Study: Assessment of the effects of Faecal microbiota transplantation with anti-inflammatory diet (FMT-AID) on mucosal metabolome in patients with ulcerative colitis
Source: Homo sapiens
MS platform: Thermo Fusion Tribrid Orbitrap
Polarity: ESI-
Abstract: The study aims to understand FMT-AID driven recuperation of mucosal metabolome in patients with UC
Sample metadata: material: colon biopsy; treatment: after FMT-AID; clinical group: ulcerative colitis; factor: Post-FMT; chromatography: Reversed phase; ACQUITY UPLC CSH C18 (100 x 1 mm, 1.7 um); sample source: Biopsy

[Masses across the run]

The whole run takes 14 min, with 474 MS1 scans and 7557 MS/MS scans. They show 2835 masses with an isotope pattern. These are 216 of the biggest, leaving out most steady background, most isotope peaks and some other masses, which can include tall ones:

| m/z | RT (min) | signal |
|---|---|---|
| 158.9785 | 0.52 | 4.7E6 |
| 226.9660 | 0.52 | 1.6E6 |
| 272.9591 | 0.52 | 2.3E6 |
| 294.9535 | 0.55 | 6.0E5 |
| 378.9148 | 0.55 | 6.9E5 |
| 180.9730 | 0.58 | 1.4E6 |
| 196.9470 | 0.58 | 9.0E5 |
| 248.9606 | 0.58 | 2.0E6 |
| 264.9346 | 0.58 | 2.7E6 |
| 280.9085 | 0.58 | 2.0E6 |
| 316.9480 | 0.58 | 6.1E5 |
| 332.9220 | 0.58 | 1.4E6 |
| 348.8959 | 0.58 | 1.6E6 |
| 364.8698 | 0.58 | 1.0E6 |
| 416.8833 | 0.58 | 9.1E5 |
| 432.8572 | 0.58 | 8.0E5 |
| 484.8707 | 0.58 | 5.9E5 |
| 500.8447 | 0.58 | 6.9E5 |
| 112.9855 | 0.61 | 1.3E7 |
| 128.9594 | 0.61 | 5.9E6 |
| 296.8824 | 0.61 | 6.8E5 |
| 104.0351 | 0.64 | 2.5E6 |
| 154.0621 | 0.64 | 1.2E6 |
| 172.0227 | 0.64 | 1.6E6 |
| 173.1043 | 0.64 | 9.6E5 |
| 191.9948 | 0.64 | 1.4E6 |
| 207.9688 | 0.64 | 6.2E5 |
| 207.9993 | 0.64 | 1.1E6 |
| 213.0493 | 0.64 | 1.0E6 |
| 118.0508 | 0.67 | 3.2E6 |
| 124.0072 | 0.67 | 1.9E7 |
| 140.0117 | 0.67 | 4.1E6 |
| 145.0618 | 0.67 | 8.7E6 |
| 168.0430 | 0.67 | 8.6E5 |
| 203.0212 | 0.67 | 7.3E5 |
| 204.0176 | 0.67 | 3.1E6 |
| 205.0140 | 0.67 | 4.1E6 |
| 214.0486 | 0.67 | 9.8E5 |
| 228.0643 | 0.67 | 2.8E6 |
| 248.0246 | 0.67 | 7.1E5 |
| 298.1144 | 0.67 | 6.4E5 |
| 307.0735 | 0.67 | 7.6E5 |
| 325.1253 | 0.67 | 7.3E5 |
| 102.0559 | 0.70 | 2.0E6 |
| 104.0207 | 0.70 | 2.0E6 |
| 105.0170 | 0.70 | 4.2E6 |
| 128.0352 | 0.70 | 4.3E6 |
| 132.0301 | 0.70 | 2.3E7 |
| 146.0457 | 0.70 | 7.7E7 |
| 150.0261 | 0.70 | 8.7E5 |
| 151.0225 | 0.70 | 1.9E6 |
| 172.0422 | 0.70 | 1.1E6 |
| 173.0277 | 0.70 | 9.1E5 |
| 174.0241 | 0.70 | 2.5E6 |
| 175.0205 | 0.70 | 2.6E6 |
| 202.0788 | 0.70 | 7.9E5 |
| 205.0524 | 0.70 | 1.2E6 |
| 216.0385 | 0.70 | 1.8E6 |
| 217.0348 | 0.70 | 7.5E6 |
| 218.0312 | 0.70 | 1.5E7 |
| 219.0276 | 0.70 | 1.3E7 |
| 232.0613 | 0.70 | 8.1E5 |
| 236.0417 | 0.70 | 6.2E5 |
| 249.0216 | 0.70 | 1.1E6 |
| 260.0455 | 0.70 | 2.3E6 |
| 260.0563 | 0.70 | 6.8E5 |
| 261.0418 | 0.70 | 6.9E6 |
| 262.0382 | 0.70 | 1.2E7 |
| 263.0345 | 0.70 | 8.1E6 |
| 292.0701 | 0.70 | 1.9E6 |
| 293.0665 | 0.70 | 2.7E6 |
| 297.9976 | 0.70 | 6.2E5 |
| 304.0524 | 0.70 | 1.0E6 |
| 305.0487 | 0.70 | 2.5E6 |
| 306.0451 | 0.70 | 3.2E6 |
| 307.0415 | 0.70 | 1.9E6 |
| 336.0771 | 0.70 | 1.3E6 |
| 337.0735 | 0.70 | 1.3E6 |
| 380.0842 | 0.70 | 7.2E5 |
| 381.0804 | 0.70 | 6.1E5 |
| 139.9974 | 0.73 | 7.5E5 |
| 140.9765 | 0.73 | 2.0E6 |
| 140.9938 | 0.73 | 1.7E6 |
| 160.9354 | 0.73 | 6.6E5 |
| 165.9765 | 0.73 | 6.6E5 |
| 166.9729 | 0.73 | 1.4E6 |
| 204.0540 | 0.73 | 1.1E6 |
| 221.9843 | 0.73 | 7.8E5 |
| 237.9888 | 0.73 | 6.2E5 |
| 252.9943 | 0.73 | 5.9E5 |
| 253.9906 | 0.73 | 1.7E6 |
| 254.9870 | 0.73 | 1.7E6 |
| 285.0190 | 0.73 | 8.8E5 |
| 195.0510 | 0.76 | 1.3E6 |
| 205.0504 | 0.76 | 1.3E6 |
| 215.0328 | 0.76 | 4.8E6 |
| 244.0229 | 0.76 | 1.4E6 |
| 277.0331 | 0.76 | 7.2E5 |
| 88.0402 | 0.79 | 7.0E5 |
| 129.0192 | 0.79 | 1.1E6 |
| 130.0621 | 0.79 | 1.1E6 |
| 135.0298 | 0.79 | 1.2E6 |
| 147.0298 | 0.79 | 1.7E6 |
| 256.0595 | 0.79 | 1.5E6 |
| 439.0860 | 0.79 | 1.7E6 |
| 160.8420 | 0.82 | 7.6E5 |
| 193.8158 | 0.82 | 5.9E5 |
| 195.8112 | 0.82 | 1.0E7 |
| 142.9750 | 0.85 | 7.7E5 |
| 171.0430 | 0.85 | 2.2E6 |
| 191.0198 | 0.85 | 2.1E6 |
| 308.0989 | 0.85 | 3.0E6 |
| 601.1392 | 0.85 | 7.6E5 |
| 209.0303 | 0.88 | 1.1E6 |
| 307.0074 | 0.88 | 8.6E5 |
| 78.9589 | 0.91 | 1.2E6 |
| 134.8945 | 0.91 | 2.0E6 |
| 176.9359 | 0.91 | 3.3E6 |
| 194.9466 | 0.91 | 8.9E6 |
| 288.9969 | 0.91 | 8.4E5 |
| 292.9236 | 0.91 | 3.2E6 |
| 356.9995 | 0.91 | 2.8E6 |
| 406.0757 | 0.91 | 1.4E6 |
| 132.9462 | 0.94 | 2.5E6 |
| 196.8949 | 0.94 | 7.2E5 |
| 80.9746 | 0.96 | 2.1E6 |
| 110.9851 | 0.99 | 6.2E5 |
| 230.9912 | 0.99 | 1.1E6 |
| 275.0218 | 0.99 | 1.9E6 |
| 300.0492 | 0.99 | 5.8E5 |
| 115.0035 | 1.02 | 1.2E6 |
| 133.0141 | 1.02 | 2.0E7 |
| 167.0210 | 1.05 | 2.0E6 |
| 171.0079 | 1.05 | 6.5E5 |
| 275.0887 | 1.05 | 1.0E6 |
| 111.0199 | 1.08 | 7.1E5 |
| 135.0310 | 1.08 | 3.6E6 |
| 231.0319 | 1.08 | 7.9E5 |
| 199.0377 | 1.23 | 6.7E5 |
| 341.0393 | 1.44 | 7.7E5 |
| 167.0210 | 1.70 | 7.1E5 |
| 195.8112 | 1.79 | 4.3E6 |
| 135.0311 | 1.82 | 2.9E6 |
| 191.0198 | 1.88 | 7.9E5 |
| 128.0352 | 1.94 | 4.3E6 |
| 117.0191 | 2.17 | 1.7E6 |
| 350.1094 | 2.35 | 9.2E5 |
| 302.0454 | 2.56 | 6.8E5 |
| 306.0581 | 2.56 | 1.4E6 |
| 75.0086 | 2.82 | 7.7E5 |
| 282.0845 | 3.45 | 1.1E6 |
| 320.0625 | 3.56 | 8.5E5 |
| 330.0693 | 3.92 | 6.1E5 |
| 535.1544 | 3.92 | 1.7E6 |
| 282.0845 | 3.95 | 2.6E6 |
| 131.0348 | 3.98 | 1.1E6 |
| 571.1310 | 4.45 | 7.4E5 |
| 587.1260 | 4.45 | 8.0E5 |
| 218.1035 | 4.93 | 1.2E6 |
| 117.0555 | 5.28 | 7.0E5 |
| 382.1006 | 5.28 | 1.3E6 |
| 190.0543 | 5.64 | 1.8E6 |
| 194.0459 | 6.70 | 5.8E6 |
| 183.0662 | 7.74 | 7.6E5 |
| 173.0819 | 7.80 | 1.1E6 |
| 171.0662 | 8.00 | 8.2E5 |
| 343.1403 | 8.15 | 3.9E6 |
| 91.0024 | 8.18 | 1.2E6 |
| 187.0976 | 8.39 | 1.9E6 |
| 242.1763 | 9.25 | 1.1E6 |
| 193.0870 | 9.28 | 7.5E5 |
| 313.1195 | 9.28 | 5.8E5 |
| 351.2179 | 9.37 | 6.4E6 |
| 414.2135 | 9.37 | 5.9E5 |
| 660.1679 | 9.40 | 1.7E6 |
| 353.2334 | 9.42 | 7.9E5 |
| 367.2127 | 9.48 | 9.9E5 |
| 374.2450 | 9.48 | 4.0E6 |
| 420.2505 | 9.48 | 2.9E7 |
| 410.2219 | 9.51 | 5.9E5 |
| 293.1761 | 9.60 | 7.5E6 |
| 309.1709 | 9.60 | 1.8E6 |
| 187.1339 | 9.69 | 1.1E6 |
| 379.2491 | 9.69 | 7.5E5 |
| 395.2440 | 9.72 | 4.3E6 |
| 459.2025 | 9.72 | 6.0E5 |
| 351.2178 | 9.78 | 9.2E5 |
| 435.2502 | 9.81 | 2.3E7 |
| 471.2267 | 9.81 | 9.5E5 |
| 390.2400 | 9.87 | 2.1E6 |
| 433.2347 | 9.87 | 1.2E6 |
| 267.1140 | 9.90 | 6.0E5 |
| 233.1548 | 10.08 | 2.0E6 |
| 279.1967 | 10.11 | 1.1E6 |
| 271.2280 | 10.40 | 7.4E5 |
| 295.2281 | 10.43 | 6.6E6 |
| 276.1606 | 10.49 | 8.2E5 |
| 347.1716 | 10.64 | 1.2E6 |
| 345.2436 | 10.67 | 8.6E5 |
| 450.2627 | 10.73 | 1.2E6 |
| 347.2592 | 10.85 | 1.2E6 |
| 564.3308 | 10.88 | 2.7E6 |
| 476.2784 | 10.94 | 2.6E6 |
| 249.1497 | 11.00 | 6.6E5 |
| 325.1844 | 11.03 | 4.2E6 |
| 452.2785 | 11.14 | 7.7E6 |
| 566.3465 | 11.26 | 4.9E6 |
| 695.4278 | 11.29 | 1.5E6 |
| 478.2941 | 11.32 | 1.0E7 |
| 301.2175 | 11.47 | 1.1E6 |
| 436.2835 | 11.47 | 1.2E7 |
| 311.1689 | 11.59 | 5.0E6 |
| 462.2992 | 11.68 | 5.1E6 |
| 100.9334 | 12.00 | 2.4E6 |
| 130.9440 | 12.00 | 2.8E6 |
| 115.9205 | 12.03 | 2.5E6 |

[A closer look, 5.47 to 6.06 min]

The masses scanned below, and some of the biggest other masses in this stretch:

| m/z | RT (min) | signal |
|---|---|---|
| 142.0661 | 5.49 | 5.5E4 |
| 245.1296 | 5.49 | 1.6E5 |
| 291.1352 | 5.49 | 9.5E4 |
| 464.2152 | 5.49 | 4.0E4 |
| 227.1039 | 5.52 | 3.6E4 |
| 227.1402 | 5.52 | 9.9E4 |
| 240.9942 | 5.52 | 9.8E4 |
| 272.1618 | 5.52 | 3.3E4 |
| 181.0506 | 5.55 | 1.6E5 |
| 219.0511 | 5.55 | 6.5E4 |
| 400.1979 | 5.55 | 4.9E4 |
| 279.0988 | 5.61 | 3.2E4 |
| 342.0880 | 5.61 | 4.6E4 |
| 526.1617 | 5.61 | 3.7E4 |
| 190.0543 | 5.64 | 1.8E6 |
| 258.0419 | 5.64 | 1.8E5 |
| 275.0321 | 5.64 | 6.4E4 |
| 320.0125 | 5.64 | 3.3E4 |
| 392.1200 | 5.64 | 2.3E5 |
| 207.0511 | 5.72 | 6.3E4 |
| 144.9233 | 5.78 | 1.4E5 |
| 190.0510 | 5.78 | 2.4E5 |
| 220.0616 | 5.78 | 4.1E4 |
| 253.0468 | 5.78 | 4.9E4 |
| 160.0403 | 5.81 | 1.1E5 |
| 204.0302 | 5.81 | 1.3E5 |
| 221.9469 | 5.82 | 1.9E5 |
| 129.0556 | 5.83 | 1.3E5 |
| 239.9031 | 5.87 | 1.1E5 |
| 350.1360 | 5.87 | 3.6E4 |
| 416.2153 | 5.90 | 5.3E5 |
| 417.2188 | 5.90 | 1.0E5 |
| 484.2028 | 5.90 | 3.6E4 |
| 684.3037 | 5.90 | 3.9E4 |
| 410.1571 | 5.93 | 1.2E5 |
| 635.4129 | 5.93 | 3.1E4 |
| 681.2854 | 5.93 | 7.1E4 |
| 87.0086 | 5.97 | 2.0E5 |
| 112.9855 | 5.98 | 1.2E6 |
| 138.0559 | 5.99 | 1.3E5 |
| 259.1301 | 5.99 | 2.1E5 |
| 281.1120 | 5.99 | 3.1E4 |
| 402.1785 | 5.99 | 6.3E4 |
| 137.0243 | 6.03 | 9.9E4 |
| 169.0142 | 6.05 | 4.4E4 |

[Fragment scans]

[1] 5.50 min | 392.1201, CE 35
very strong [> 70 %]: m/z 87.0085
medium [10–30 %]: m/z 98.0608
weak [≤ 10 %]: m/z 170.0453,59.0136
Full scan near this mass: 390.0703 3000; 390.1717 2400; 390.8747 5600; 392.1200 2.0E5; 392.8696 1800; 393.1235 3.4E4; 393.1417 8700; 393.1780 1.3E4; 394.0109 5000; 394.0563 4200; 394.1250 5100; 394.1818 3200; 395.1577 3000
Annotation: C15H22NO11-; most likely C15H23NO11 as [M-H]-. No structure assigned.
Chance of each structure for C15H23NO11 [M-H]-:
- 18% CC(=O)NC1C(O)CC(O)(C(=O)O)OC1C(O)C(COC(C)=O)OC(C)=O
- 12% CC(=O)NC1C(O)CC(O)(C(=O)O)OC1C(OC(C)=O)C(O)COC(C)=O
- 3% CC(=O)NC(C(O)CC(=O)C(=O)O)C(O)C(OC(C)=O)C(O)COC(C)=O
- 67% something else
Annotated peaks:
- 170.0453 C7H8NO4-
- 98.0608 C5H8NO-
- 87.0085 C3H3O3-

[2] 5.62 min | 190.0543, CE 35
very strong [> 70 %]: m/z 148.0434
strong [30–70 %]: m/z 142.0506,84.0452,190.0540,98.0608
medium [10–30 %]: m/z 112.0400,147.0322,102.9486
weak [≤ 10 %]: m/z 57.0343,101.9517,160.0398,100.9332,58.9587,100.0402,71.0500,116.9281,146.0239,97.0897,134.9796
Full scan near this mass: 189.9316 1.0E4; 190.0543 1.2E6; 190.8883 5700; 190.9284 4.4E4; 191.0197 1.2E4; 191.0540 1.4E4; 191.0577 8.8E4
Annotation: Neutral formula C7H13NO3S ([M-H]-); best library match N-acetyl-dl-methionine, SMILES CSCCC(N=C(C)O)C(=O)O.
Annotated peaks:
- 190.0540 C7H12NO3S- (precursor)
- 148.0434 C5H10NO2S- loss of C2H2O
- 142.0506 C6H8NO3- loss of CH4S
- 112.0400 C5H6NO2- loss of C2H6OS
- 100.0402 C4H6NO2- loss of C3H6OS
- 98.0608 C5H8NO- loss of C2H4O2S
- 84.0452 C4H6NO-
- 57.0343 C3H5O-

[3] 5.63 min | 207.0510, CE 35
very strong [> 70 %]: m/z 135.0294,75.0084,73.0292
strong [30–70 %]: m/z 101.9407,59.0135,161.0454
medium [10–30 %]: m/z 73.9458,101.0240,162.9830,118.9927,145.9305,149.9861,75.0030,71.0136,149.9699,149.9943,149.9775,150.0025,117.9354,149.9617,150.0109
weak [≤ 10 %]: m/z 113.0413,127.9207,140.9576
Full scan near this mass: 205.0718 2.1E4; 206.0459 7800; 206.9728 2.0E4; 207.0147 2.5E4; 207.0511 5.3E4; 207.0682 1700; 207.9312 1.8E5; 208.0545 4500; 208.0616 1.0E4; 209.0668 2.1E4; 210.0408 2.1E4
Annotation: Ion formula C7H11O7-; adduct and structure open.
Annotated peaks:
- 161.0454 C6H9O5- loss of CH2O2
- 135.0294 C4H7O5- loss of C3H4O2
- 101.0240 C4H5O3-
- 75.0084 C2H3O3-
- 73.0292 C3H5O2-
- 71.0136 C3H3O2-
- 59.0135 C2H3O2-

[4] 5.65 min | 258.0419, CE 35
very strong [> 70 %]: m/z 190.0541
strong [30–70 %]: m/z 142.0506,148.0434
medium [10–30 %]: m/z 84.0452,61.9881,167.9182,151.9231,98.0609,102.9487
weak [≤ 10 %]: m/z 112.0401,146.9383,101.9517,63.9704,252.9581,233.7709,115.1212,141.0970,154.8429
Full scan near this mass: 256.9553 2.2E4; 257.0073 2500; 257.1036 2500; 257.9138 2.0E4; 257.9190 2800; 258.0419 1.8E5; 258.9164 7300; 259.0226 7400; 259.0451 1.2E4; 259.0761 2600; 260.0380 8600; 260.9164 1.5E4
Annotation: Elutes with scan 2, and together they fit one molecule, C7H13NO3S, as [M-H]- there and [M-H+HCOONa]- here. That would make the ion C8H13NNaO5S-.
Annotated peaks:
- 190.0541 C7H12NO3S- loss of CHNaO2
- 148.0434 C5H10NO2S-
- 142.0506 C6H8NO3-
- 112.0401 C5H6NO2-
- 98.0609 C5H8NO-
- 84.0452 C4H6NO-

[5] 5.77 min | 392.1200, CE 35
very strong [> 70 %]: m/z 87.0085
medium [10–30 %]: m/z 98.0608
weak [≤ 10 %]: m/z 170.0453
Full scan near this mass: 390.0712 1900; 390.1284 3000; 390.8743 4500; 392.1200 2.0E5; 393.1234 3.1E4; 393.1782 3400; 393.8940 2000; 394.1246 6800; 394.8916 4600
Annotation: C15H22NO11-; most likely C15H23NO11 as [M-H]-. No structure assigned.
Chance of each structure for C15H23NO11 [M-H]-:
- 18% CC(=O)NC1C(O)CC(O)(C(=O)O)OC1C(O)C(COC(C)=O)OC(C)=O
- 12% CC(=O)NC1C(O)CC(O)(C(=O)O)OC1C(OC(C)=O)C(O)COC(C)=O
- 3% CC(=O)NC(C(O)CC(=O)C(=O)O)C(O)C(OC(C)=O)C(O)COC(C)=O
- 67% something else
Annotated peaks:
- 170.0453 C7H8NO4-
- 98.0608 C5H8NO-
- 87.0085 C3H3O3-

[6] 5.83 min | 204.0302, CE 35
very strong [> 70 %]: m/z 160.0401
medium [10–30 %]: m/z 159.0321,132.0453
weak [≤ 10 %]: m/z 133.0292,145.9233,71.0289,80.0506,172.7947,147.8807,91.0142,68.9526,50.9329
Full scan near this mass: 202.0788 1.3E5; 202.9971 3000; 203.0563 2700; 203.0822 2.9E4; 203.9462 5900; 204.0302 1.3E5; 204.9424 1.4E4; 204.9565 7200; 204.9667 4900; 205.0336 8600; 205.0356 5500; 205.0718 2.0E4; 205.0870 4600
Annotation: C10H6NO4-; most likely C10H7NO4 as [M-H]-. No structure assigned.
Annotated peaks:
- 160.0401 C9H6NO2- loss of CO2
- 159.0321 C9H5NO2-•
- 133.0292 C8H5O2- loss of C2HNO2
- 132.0453 C8H6NO- loss of C2O3

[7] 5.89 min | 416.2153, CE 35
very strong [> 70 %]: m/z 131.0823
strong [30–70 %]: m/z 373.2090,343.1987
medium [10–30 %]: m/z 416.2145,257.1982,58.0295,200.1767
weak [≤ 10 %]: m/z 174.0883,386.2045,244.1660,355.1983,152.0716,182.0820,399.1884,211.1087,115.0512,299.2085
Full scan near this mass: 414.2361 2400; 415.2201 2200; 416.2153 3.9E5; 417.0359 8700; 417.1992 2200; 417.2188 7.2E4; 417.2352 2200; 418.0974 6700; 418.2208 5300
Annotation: C17H30N5O7-; most likely C17H31N5O7 as [M-H]-. No structure assigned. Class: Polypeptides.
Annotated peaks:
- 416.2145 C17H30N5O7- (precursor)
- 386.2045 C16H28N5O6- loss of CH2O
- 373.2090 C16H29N4O6- loss of HNCO
- 355.1983 C16H27N4O5- loss of CH3NO2
- 343.1987 C15H27N4O5- loss of C2H3NO2
- 257.1982 C12H25N4O2-
- 244.1660 C11H22N3O3-
- 200.1767 C10H22N3O-
- 182.0820 C9H12NO3-
- 174.0883 C6H12N3O3-
- 152.0716 C8H10NO2-
- 131.0823 C5H11N2O2-
- 58.0295 C2H4NO-

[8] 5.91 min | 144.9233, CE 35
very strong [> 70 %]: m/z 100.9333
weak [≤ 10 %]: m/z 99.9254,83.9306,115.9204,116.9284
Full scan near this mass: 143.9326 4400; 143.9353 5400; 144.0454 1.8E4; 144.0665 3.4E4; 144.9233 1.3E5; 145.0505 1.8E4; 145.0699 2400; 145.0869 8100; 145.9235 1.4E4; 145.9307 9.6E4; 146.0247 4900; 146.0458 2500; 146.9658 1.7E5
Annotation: Reads as inorganic or metal-containing ion.

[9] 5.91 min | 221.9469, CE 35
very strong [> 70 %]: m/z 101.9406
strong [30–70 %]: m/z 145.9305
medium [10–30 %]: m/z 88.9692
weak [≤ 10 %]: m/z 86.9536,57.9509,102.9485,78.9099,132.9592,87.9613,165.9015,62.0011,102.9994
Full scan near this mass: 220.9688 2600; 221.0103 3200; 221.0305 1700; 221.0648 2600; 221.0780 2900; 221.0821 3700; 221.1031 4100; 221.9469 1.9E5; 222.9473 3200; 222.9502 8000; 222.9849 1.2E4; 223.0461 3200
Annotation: Reads as inorganic or metal-containing ion.

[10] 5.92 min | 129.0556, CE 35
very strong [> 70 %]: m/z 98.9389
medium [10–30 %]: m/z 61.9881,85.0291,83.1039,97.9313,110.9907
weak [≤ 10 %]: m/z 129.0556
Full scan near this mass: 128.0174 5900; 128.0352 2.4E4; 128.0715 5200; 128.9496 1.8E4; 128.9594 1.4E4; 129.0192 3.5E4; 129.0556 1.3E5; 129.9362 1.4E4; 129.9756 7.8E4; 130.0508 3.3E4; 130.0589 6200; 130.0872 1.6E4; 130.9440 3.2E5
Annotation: Ion formula C6H9O3-; adduct and structure open. A better scan would help confirm this. Much of the strong signal is not assigned to this ion.

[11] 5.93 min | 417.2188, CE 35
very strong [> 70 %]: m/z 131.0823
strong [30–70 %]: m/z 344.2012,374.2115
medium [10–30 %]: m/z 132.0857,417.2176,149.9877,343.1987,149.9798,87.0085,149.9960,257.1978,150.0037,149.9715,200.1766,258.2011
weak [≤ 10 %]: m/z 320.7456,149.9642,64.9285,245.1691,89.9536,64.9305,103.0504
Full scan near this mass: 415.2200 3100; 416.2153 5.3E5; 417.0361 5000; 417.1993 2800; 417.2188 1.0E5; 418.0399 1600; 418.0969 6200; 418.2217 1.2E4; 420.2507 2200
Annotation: C17H30N5O7-; most likely C17H31N5O7 as [M-H]-. No structure assigned. The selected precursor is its M+1 isotope peak.

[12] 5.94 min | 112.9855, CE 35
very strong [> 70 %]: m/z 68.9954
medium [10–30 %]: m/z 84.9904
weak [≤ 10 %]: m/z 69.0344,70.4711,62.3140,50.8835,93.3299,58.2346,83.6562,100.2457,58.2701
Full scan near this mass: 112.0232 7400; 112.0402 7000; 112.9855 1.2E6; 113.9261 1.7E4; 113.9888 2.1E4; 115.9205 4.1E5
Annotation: Likely Trifluoroacetic acid, O=C(O)C(F)(F)F (C2HF3O2, [M-H]-).
Chance of each structure for C2HF3O2 [M-H]-:
- 81% Trifluoroacetic acid, O=C(O)C(F)(F)F
- 19% something else
Annotated peaks:
- 84.9904 CF3O- loss of CO
- 68.9954 CF3- loss of CO2

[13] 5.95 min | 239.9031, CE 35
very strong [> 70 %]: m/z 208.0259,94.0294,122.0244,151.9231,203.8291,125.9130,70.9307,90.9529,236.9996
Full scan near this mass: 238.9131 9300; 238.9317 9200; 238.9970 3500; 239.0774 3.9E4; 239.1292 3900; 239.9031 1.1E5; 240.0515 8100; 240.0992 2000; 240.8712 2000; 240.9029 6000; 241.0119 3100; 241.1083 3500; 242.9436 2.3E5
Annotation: Reads as inorganic or metal-containing ion. A better scan would help confirm this.

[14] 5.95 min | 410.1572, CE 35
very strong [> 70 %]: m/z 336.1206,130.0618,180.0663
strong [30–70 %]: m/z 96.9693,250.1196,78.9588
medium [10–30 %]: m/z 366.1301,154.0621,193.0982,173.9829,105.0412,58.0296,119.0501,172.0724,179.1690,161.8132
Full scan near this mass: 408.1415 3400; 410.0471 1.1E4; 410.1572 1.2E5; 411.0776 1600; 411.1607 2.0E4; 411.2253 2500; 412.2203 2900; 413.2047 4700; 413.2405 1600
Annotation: Ion formula C18H24N3O8-; adduct and structure open. Class: Polypeptides.
Annotated peaks:
- 366.1301 C16H20N3O7- loss of C2H4O
- 336.1206 C17H20O7-•
- 250.1196 C12H16N3O3-
- 193.0982 C10H13N2O2-
- 180.0663 C9H10NO3-
- 172.0724 C6H10N3O3-
- 154.0621 C6H8N3O2-
- 130.0618 C4H8N3O2-
- 119.0501 C8H7O-
- 58.0296 C2H4NO-

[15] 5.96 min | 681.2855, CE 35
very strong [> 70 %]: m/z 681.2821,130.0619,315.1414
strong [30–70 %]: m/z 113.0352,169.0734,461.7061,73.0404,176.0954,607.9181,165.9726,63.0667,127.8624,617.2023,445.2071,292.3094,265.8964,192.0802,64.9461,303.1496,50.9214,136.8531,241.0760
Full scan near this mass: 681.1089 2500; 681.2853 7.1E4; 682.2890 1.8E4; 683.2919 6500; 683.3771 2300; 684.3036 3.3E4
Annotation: C28H41N8O12-; most likely C28H42N8O12 as [M-H]-. No structure assigned. A better scan would help confirm this.
Annotated peaks:
- 681.2821 C28H41N8O12- (precursor)
- 315.1414 C11H19N6O5-
- 303.1496 C20H19N2O-
- 241.0760 C17H9N2-
- 176.0954 C10H12N2O-•
- 169.0734 C6H9N4O2-
- 130.0619 C4H8N3O2-
- 113.0352 C4H5N2O2-
- 73.0404 C2H5N2O-

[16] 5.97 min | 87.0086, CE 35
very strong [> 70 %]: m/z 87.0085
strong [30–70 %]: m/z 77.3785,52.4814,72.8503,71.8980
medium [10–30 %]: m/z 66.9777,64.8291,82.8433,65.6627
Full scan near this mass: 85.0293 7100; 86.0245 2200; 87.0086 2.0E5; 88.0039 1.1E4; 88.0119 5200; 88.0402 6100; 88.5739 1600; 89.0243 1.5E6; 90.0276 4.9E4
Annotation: Ion formula C3H3O3-; adduct and structure open. Possibly formed in the source. Much of the strong signal is not assigned to this ion.

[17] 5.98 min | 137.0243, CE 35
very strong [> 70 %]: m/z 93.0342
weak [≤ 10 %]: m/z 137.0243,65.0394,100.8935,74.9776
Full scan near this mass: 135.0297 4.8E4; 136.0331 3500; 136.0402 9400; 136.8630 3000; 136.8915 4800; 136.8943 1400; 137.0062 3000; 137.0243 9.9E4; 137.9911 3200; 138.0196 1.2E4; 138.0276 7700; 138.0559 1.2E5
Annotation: C7H5O3-; most likely C7H6O3 as [M-H]-. No structure assigned.
Chance of each structure for C7H6O3 [M-H]-:
- 41% Salicylic acid, O=C(O)c1ccccc1O
- 9% 4-Hydroxybenzoic acid, O=C(O)c1ccc(O)cc1
- 4% 3-(furan-3-yl)prop-2-enoic acid, O=C(O)C=Cc1ccoc1
- 46% something else
Annotated peaks:
- 137.0243 C7H5O3- (precursor)
- 93.0342 C6H5O- loss of CO2

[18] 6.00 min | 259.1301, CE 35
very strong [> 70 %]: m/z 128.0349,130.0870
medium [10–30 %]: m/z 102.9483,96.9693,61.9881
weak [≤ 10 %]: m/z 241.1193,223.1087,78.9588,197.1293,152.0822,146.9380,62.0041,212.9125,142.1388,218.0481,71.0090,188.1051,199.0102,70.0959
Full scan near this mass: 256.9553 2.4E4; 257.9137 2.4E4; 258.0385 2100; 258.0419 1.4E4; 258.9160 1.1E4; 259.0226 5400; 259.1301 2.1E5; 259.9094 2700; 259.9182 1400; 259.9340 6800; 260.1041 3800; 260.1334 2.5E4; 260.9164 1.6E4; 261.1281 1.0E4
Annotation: Ion formula C11H19N2O5-; adduct and structure open.
Annotated peaks:
- 241.1193 C11H17N2O4- loss of H2O
- 223.1087 C11H15N2O3- loss of 2 H2O
- 197.1293 C10H17N2O2- loss of CH2O3
- 130.0870 C6H12NO2-
- 128.0349 C5H6NO3-
- 62.0041 C4N-

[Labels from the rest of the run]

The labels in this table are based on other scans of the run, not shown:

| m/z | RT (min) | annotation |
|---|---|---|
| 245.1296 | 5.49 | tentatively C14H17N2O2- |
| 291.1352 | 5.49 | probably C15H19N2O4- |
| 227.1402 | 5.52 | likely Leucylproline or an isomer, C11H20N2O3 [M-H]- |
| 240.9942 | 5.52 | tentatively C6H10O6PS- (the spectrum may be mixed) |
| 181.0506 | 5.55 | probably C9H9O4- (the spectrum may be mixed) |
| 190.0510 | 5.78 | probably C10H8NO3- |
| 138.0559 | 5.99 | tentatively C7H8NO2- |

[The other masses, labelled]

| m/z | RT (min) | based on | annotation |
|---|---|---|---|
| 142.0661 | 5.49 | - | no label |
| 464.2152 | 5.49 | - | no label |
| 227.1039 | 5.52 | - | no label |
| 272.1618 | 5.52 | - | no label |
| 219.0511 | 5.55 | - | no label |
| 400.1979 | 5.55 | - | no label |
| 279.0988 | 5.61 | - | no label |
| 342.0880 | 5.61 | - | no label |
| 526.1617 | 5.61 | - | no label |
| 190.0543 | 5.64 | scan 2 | putatively N-acetyl-dl-methionine, C7H13NO3S [M-H]- |
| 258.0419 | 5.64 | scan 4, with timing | probably [M-H+HCOONa]- of the molecule that gives 190.0543 (putatively N-acetyl-dl-methionine) |
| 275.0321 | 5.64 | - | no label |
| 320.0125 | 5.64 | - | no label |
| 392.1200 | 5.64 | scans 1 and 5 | probably C15H23NO11 [M-H]- |
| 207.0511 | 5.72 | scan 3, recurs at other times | C7H11O7- (perhaps background, or a peak's tail) |
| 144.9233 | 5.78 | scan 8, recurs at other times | probably an inorganic or metal-containing ion (perhaps background, or a peak's tail) |
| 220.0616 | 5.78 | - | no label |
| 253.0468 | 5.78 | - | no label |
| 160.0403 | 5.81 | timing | probably an in-source fragment of the molecule that gives 204.0302 (C10H7NO4) |
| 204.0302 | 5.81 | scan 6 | probably C10H7NO4 [M-H]- |
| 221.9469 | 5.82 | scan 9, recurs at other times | probably an inorganic or metal-containing ion (perhaps background, or a peak's tail) |
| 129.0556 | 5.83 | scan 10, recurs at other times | probably C6H9O3- (the spectrum may be mixed) (perhaps background, or a peak's tail) |
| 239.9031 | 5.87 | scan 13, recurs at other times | probably an inorganic or metal-containing ion (perhaps background, or a peak's tail) |
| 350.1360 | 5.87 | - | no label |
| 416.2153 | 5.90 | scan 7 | probably C17H31N5O7 [M-H]- |
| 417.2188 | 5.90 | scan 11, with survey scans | probably an isotope peak of 416.2153 |
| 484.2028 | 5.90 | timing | probably [M-H+HCOONa]- of the molecule that gives 416.2153 (C17H31N5O7) |
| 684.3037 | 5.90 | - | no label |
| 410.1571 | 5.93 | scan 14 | C18H24N3O8- |
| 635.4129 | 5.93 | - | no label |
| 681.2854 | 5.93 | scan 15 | probably C28H42N8O12 [M-H]- |
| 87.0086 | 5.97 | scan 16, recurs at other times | probably C3H3O3- (the spectrum may be mixed) (perhaps background, or a peak's tail) |
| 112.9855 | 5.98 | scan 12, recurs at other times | likely Trifluoroacetic acid, C2HF3O2 [M-H]-, usually a lab contaminant (perhaps background, or a peak's tail) |
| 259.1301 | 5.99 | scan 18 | C11H19N2O5- |
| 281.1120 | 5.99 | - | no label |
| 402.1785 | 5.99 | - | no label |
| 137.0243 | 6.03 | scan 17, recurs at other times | probably C7H6O3 [M-H]- (perhaps background, or a peak's tail) |
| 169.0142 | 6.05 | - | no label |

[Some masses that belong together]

- At 5.64 min, 2 masses probably come from one molecule, putatively N-acetyl-dl-methionine (C7H13NO3S): 190.0543 [M-H]- and 258.0419 [M-H+HCOONa]-.
- At 5.81 min, 2 masses probably come from one molecule, C10H7NO4: 204.0302 [M-H]- and 160.0403 fragment.
- At 5.90 min, 2 masses probably come from one molecule, C17H31N5O7: 416.2153 [M-H]- and 484.2028 [M-H+HCOONa]-.